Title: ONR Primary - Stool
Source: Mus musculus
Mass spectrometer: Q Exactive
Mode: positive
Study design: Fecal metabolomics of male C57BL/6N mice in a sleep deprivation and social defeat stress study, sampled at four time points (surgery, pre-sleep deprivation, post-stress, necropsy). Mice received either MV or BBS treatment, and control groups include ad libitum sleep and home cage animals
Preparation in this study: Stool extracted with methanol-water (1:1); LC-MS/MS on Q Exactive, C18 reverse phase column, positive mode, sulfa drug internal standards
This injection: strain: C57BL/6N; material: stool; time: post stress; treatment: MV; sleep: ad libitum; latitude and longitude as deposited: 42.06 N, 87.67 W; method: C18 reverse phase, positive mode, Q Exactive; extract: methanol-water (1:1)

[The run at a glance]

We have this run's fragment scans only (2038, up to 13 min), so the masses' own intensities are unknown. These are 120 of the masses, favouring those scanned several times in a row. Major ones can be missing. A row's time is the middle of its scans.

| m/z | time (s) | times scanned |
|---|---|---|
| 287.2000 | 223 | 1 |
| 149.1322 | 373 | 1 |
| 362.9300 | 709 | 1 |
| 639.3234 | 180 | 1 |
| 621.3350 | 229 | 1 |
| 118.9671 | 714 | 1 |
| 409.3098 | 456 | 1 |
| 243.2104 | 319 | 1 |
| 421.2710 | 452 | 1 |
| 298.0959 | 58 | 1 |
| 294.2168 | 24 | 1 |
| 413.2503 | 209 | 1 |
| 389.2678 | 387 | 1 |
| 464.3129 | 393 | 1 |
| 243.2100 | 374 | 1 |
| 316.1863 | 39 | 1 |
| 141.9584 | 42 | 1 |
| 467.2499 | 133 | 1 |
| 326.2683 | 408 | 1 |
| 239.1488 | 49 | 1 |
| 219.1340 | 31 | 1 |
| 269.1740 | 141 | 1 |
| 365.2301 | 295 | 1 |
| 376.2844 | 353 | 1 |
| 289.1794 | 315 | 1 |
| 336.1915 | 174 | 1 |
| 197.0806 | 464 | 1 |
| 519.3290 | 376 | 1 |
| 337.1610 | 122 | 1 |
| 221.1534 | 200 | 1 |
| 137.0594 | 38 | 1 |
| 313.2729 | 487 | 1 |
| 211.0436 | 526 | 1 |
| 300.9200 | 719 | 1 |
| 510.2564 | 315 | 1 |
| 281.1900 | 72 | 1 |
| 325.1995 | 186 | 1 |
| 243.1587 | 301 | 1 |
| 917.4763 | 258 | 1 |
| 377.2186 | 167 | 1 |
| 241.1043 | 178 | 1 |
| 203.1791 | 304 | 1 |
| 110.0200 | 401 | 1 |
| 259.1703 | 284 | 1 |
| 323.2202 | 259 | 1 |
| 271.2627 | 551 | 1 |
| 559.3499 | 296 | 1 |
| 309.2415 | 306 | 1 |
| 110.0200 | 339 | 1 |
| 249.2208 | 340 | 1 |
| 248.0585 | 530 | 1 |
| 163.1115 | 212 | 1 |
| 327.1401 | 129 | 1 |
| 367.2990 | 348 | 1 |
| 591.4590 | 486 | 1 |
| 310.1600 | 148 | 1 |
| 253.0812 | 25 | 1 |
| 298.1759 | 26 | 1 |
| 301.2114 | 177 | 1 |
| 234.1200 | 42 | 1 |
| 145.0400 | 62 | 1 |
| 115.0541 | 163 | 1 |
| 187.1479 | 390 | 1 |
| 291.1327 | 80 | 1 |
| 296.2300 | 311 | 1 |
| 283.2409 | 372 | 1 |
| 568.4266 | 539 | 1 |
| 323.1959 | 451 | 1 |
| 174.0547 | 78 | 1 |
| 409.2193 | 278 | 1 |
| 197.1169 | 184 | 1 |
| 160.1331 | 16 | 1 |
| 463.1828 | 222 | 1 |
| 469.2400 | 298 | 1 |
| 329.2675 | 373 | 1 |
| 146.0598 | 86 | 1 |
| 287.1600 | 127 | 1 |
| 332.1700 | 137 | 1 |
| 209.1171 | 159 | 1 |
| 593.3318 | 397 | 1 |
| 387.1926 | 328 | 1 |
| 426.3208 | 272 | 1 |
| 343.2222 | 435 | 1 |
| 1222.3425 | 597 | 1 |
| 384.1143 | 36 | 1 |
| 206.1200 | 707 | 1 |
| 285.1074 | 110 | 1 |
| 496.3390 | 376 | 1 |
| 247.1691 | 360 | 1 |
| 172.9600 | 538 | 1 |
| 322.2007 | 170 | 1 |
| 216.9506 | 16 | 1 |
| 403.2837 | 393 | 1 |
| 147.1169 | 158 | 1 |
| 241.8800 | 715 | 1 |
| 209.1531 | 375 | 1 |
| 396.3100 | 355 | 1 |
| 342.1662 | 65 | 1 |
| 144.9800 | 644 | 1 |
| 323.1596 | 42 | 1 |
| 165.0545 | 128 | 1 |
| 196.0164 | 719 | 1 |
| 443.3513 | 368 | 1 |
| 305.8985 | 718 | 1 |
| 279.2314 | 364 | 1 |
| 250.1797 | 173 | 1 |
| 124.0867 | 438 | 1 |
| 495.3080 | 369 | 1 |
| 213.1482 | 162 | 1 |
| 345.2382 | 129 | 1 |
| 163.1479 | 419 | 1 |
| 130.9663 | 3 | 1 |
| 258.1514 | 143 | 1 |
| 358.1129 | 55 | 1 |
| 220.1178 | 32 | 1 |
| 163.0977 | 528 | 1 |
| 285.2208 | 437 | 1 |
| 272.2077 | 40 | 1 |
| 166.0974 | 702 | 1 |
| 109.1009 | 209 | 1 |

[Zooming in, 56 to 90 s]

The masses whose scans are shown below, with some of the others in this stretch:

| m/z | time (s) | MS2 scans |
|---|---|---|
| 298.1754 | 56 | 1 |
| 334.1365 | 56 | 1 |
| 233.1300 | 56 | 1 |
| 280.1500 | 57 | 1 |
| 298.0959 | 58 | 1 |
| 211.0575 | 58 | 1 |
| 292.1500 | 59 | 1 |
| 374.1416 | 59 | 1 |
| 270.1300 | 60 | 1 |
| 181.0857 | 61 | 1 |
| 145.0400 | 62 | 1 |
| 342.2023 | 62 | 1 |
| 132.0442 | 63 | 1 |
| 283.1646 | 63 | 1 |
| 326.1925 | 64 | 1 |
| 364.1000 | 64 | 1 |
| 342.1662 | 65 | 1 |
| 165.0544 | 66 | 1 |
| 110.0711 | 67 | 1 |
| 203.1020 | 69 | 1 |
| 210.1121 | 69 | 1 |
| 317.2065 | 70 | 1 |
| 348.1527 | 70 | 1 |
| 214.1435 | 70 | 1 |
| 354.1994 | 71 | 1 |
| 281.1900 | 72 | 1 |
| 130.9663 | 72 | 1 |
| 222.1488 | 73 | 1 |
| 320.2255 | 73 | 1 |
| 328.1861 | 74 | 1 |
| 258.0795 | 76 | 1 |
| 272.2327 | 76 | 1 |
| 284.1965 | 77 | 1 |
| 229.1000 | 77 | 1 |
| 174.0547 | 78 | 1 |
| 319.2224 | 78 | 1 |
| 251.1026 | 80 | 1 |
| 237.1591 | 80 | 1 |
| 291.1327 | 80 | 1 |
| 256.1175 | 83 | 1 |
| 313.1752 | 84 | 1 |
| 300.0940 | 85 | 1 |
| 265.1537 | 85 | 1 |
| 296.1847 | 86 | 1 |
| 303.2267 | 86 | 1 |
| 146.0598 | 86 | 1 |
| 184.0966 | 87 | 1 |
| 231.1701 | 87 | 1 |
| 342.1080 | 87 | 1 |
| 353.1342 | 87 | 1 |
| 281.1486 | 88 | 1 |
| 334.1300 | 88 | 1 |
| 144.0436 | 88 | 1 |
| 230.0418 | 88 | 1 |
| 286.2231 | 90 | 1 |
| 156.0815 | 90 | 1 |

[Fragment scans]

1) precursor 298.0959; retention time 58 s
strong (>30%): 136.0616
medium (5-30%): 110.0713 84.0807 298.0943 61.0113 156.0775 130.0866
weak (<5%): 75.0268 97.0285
Formula C11H15N5O3S, ion [M+H]+. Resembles 5'-methylthioadenosine (CSCC1OC(n2cnc3c(N)ncnc32)C(O)C1O) but not peak for peak; possibly an isomer. Compound class: Nucleosides, nucleotides, and analogues > 5-deoxyribonucleosides.
Peak assignments: m/z 61.0113 C2H5S+; m/z 75.0268 C3H7S+; m/z 97.0285 C5H5O2+; m/z 136.0616 C5H6N5+ loss of C6H10O3S; m/z 298.0943 C11H16N5O3S+ precursor

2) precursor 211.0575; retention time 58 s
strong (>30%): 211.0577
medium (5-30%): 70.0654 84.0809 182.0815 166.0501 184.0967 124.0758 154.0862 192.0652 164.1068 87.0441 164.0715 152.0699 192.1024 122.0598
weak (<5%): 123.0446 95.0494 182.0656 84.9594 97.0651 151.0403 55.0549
Small ions: 97.0651 C6H9O+, 95.0494 C6H7O+, 87.0441 C4H7O2+.

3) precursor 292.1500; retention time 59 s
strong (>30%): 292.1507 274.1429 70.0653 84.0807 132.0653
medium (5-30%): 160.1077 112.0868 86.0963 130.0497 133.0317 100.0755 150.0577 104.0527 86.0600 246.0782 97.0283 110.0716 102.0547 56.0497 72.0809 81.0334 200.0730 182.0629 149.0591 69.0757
Losses from the precursor: C5H8O4 to 160.1077, C6H12O6 to 112.0868. Small ions: 160.1077 C6H14N3O2+, 132.0653 C5H10NO3+, 130.0497 C5H8NO3+, 112.0868 C5H10N3+, 102.0547 C4H8NO2+, 100.0755 C5H10NO+, 97.0283 C5H5O2+, 86.0963 C5H12N+, 86.0600 C4H8NO+, 84.0807 C5H10N+, 81.0334 C5H5O+, 72.0809 C4H10N+, 70.0653 C4H8N+, 56.0497 C3H6N+.

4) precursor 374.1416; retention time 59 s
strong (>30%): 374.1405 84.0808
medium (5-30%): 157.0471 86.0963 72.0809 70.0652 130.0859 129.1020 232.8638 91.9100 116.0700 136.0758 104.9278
Formula candidates: C14H25NNaO9+, score 0.70. Top candidate: [M+Na]+ of C14H25NO9. Under C14H25NNaO9+: assigned product ions: 157.0471 C5H10NaO4+, 136.0758 C8H10NO+, 130.0859 C6H12NO2+, 116.0700 C5H10NO2+, 86.0963 C5H12N+, 84.0808 C5H10N+, 72.0809 C4H10N+, 70.0652 C4H8N+.

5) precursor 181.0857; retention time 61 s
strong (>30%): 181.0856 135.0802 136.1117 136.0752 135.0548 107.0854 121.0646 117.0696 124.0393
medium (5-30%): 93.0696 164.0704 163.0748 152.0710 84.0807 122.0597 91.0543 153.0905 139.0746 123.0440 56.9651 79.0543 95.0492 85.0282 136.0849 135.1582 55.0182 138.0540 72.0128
Losses from the precursor: CH2O2 to 135.0802, C2H4O2 to 121.0646, CH2O2 + H2O to 117.0696, C2H2O3 to 107.0854. Small ions: 152.0710 C8H10NO2+, 136.0752 C8H10NO+, 135.0802 C9H11O+, 124.0393 C6H6NO2+, 123.0440 C7H7O2+, 122.0597 C7H8NO+, 121.0646 C8H9O+, 117.0696 C9H9+, 107.0854 C8H11+, 95.0492 C6H7O+, 93.0696 C7H9+, 91.0543 C7H7+, 85.0282 C4H5O2+, 79.0543 C6H7+, 55.0182 C3H3O+.

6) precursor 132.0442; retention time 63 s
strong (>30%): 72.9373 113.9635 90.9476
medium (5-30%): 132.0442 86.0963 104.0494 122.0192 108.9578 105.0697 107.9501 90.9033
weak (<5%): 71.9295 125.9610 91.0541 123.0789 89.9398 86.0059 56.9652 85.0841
Small ions: 104.0494 C7H6N+.

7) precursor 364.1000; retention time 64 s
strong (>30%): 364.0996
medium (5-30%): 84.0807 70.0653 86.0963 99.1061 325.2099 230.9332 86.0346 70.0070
Small ions: 86.0963 C5H12N+, 84.0807 C5H10N+, 70.0653 C4H8N+.

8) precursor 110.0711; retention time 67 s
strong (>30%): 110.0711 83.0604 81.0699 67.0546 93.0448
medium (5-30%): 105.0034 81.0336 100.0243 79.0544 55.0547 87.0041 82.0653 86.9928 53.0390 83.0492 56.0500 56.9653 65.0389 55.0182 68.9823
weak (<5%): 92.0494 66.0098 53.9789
Likely formula C5H7N3 ([M+H]+, ion C5H8N3+).

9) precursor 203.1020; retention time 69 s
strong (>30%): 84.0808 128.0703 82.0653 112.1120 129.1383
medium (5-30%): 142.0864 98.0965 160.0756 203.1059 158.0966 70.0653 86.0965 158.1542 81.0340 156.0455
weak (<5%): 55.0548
Ion formula C8H15N2O4+; adduct and structure open. Estimated probability 1.00. Likely class: Carboxylic acids and derivatives.
Peak assignments: m/z 70.0653 C4H8N+ loss of C4H7NO4; m/z 81.0340 C5H5O+ loss of C3H10N2O3; m/z 82.0653 C5H8N+ loss of C3H7NO4; m/z 84.0808 C5H10N+ loss of C3H5NO4; m/z 86.0965 C5H12N+ loss of C3H3NO4; m/z 98.0965 C6H12N+ loss of C2H3NO4; m/z 112.1120 C7H14N+ loss of CHNO4; m/z 128.0703 C6H10NO2+ loss of C2H5NO2; m/z 142.0864 C7H12NO2+ loss of CH3NO2

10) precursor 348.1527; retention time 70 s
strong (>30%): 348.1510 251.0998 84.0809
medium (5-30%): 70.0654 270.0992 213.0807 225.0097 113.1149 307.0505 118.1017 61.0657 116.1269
Tentative composition C15H23N3NaO5+. Estimated probability 0.65.
Peak assignments: m/z 61.0657 C3H9O+; m/z 70.0654 C4H8N+; m/z 84.0809 C5H10N+; m/z 251.0998 C10H16N2NaO4+ loss of C5H7NO; m/z 348.1510 C15H23N3NaO5+ precursor
Possible structures for C15H23N3O5 [M+Na]+ (probability): CC(=O)N1CCCC1C(=O)NC(C)C(=O)N1CCCC1C(=O)O (0.10); none of these (0.90)

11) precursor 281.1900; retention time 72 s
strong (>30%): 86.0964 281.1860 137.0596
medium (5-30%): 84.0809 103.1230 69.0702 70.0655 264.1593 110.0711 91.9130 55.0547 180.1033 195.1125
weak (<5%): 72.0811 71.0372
Small ions: 103.1230 C5H15N2+, 86.0964 C5H12N+, 70.0655 C4H8N+, 69.0702 C5H9+, 55.0547 C4H7+.

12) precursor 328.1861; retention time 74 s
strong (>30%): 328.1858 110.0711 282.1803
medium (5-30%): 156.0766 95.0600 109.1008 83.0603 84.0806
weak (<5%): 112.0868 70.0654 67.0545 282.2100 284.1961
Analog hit: a known compound | CCCCCCCCC(=O)NC(Cc1c[nH]cn1)C(=O)O | [M+H]+ | delta +31.9898 | +O2. (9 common, 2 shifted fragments) That gives C15H25N3O5 ([M+H]+). Most simply two more oxygens, position undetermined. Treat the relationship as a lead only.
Peak assignments: m/z 70.0654 C4H8N+; m/z 83.0603 C4H7N2+; m/z 84.0806 C5H10N+; m/z 95.0600 C5H7N2+; m/z 110.0711 C5H8N3+; m/z 112.0868 C5H10N3+; m/z 156.0766 C6H10N3O2+ loss of C9H16O3; m/z 282.1803 C14H24N3O3+ loss of CH2O2; m/z 284.1961 C14H26N3O3+ loss of CO2; m/z 328.1858 C15H26N3O5+ precursor

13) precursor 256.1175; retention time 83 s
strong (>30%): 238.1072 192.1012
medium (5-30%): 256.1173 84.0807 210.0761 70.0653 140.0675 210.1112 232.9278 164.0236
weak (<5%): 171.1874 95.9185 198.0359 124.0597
Tentative composition C12H18NO5+. Estimated probability 0.69.
Peak assignments: m/z 70.0653 C4H8N+ loss of C8H10O5; m/z 84.0807 C5H10N+ loss of C7H8O5; m/z 124.0597 C3H10NO4+ loss of C9H8O; m/z 192.1012 C11H14NO2+ loss of CH2O2 + H2O; m/z 210.0761 C10H12NO4+ loss of C2H6O; m/z 238.1072 C12H16NO4+ loss of H2O; m/z 256.1173 C12H18NO5+ precursor

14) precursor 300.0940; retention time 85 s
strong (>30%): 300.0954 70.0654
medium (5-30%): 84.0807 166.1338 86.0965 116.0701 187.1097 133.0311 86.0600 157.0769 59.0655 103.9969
Small ions: 116.0701 C5H10NO2+, 86.0965 C5H12N+, 86.0600 C4H8NO+, 84.0807 C5H10N+, 70.0654 C4H8N+.

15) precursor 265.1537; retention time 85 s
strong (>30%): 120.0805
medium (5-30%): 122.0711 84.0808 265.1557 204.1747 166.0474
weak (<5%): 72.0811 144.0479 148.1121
Likely Phenylalanylvaline, CC(C)C(NC(=O)C(N)Cc1ccccc1)C(=O)O or a close isomer (C14H20N2O3, [M+H]+). Estimated probability 0.86. Likely class: Carboxylic acids and derivatives.
Peak assignments: m/z 84.0808 C5H10N+ loss of C9H11NO3; m/z 120.0805 C8H10N+ loss of C6H11NO3; m/z 265.1557 C14H21N2O3+ precursor

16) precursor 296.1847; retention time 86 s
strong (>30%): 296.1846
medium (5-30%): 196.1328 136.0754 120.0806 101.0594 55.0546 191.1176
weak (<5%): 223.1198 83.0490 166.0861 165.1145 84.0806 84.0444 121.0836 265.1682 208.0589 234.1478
Tentative composition C16H26NO4+. A better scan would help confirm this. Estimated probability 0.86.
Peak assignments: m/z 55.0546 C4H7+; m/z 83.0490 C5H7O+; m/z 84.0444 C4H6NO+; m/z 84.0806 C5H10N+; m/z 101.0594 C5H9O2+ loss of C11H17NO2; m/z 120.0806 C8H10N+ loss of C8H16O4; m/z 136.0754 C8H10NO+ loss of C8H16O3; m/z 165.1145 C10H15NO+•; m/z 166.0861 C9H12NO2+ loss of C7H14O2; m/z 196.1328 C11H18NO2+ loss of C5H8O2; m/z 223.1198 C12H17NO3+•; m/z 234.1478 C14H20NO2+ loss of C2H6O2; m/z 296.1846 C16H26NO4+ precursor

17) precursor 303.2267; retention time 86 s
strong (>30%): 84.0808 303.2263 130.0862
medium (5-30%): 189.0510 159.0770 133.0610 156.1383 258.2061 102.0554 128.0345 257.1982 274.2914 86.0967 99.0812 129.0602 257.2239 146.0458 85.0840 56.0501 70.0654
Likely formula C15H30N2O4 ([M+H]+, ion C15H31N2O4+). Estimated probability 0.87. Likely class: Carboxylic acids and derivatives. A better scan would help confirm this.
Peak assignments: m/z 56.0501 C3H6N+; m/z 70.0654 C4H8N+; m/z 84.0808 C5H10N+; m/z 86.0967 C5H12N+; m/z 99.0812 C6H11O+; m/z 102.0554 C4H8NO2+; m/z 128.0345 C5H6NO3+; m/z 130.0862 C6H12NO2+ loss of C9H19NO2; m/z 133.0610 C4H9N2O3+ loss of C11H22O; m/z 156.1383 C9H18NO+ loss of C6H13NO3; m/z 159.0770 C6H11N2O3+ loss of C9H20O; m/z 258.2061 C14H28NO3+ loss of CH3NO; m/z 303.2263 C15H31N2O4+ precursor
Possible structures for C15H30N2O4 [M+H]+ (probability): CCCCCCC(O)CC(=O)NC(CCCCN)C(=O)O (in silico) (0.11); 3-hydroxydecanoyl ornithine, CCCCCCCC(O)CC(=O)NC(CCCN)C(=O)O (0.09); none of these (0.80)

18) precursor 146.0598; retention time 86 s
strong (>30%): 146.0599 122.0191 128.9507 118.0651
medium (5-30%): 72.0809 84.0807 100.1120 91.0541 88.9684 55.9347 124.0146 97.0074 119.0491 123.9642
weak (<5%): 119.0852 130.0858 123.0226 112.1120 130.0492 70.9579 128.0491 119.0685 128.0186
Tentative composition C9H8NO+. Much of the strong signal is not assigned to this ion.

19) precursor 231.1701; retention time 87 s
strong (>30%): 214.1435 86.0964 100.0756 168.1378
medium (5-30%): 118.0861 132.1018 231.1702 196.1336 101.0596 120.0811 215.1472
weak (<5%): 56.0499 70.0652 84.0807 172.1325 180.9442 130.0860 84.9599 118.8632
Tentatively 2-(5-aminopentanoylamino)-4-methylpentanoic acid, CC(C)CC(NC(=O)CCCCN)C(=O)O or a related isomer (C11H22N2O3, [M+H]+). Estimated probability 0.62. Likely class: Carboxylic acids and derivatives.
Peak assignments: m/z 56.0499 C3H6N+ loss of C8H17NO3; m/z 70.0652 C4H8N+ loss of C7H15NO3; m/z 84.0807 C5H10N+ loss of C6H13NO3; m/z 86.0964 C5H12N+ loss of C6H11NO3; m/z 100.0756 C5H10NO+ loss of C6H13NO2; m/z 101.0596 C5H9O2+ loss of C6H14N2O; m/z 118.0861 C5H12NO2+ loss of C6H11NO; m/z 120.0811 C8H10N+; m/z 132.1018 C6H14NO2+ loss of C5H9NO; m/z 168.1378 C10H18NO+ loss of CH5NO2; m/z 172.1325 C9H18NO2+ loss of C2H5NO; m/z 196.1336 C11H18NO2+ loss of H2O + NH3; m/z 214.1435 C11H20NO3+ loss of NH3; m/z 231.1702 C11H23N2O3+ precursor

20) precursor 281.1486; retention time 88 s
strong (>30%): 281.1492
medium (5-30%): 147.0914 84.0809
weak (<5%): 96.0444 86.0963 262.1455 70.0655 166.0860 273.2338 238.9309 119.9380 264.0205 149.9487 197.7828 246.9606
Tentative composition C14H21N2O4+. A better scan would help confirm this. Estimated probability 0.87.
Peak assignments: m/z 70.0655 C4H8N+; m/z 84.0809 C5H10N+ loss of C9H11NO4; m/z 86.0963 C5H12N+ loss of C9H9NO4; m/z 96.0444 C5H6NO+ loss of C9H15NO3; m/z 147.0914 C9H11N2+ loss of C5H10O4; m/z 166.0860 C9H12NO2+ loss of C5H9NO2; m/z 281.1492 C14H21N2O4+ precursor

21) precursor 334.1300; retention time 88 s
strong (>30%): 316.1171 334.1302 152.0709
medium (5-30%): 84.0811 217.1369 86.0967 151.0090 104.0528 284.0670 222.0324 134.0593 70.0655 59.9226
Small ions: 152.0709 C8H10NO2+, 86.0967 C5H12N+, 84.0811 C5H10N+, 70.0655 C4H8N+.

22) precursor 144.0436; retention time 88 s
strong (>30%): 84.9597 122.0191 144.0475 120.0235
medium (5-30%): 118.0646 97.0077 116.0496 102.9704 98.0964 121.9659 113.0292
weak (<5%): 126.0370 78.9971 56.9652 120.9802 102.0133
Losses from the precursor: CO to 116.0496. Small ions: 116.0496 C8H6N+.

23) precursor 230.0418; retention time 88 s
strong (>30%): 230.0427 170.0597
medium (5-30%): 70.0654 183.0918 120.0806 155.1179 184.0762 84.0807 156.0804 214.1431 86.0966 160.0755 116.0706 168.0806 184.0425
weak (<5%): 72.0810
Tentative composition C10H9NNaO4+. This ion alone may not settle the call.

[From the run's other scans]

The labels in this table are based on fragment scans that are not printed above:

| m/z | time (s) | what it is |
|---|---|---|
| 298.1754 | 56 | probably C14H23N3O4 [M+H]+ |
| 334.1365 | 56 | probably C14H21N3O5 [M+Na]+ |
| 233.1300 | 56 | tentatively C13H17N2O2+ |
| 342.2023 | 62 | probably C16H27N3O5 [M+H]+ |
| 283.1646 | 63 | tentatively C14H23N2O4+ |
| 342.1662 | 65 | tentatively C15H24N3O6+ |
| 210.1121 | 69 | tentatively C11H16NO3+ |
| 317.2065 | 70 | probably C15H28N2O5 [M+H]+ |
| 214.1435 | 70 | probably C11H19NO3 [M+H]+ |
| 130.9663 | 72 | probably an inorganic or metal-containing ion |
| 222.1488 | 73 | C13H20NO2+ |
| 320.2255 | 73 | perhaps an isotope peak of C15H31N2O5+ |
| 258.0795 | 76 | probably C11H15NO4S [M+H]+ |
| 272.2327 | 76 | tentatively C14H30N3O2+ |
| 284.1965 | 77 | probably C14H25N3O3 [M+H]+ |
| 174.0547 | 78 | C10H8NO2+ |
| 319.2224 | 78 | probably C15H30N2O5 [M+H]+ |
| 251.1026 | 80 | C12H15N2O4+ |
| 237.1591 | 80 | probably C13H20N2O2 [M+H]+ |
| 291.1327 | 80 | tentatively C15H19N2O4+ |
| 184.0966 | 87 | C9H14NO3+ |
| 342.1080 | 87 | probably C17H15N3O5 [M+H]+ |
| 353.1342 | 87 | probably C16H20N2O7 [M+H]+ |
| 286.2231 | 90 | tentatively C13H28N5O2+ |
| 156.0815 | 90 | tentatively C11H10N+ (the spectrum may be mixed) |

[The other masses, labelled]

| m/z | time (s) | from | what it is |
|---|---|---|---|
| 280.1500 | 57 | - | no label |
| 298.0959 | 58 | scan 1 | tentatively 5'-methylthioadenosine or an isomer, C11H15N5O3S [M+H]+ |
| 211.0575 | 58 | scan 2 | no label |
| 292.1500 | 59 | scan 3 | no label |
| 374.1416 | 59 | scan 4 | no label |
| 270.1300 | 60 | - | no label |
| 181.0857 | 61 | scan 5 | no label |
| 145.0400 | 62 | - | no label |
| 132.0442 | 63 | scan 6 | no label |
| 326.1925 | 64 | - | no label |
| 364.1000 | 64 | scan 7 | no label |
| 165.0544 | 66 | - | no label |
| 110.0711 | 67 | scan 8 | probably C5H7N3 [M+H]+ |
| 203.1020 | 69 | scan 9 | C8H15N2O4+ |
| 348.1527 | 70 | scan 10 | tentatively C15H23N3NaO5+ |
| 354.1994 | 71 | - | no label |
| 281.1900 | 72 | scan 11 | no label |
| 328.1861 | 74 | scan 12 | probably C15H25N3O5 [M+H]+ |
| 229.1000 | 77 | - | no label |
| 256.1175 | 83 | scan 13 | tentatively C12H18NO5+ |
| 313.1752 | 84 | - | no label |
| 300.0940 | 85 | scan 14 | no label |
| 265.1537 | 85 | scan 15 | likely Phenylalanylvaline or an isomer, C14H20N2O3 [M+H]+ |
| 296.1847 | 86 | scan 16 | tentatively C16H26NO4+ |
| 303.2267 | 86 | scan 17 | probably C15H30N2O4 [M+H]+ |
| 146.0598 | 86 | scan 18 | tentatively C9H8NO+ (the spectrum may be mixed) |
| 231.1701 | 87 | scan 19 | tentatively 2-(5-aminopentanoylamino)-4-methylpentanoic acid or an isomer, C11H22N2O3 [M+H]+ |
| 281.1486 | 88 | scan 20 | tentatively C14H21N2O4+ |
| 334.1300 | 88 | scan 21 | no label |
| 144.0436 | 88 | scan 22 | no label |
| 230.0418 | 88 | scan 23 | tentatively C10H9NNaO4+ |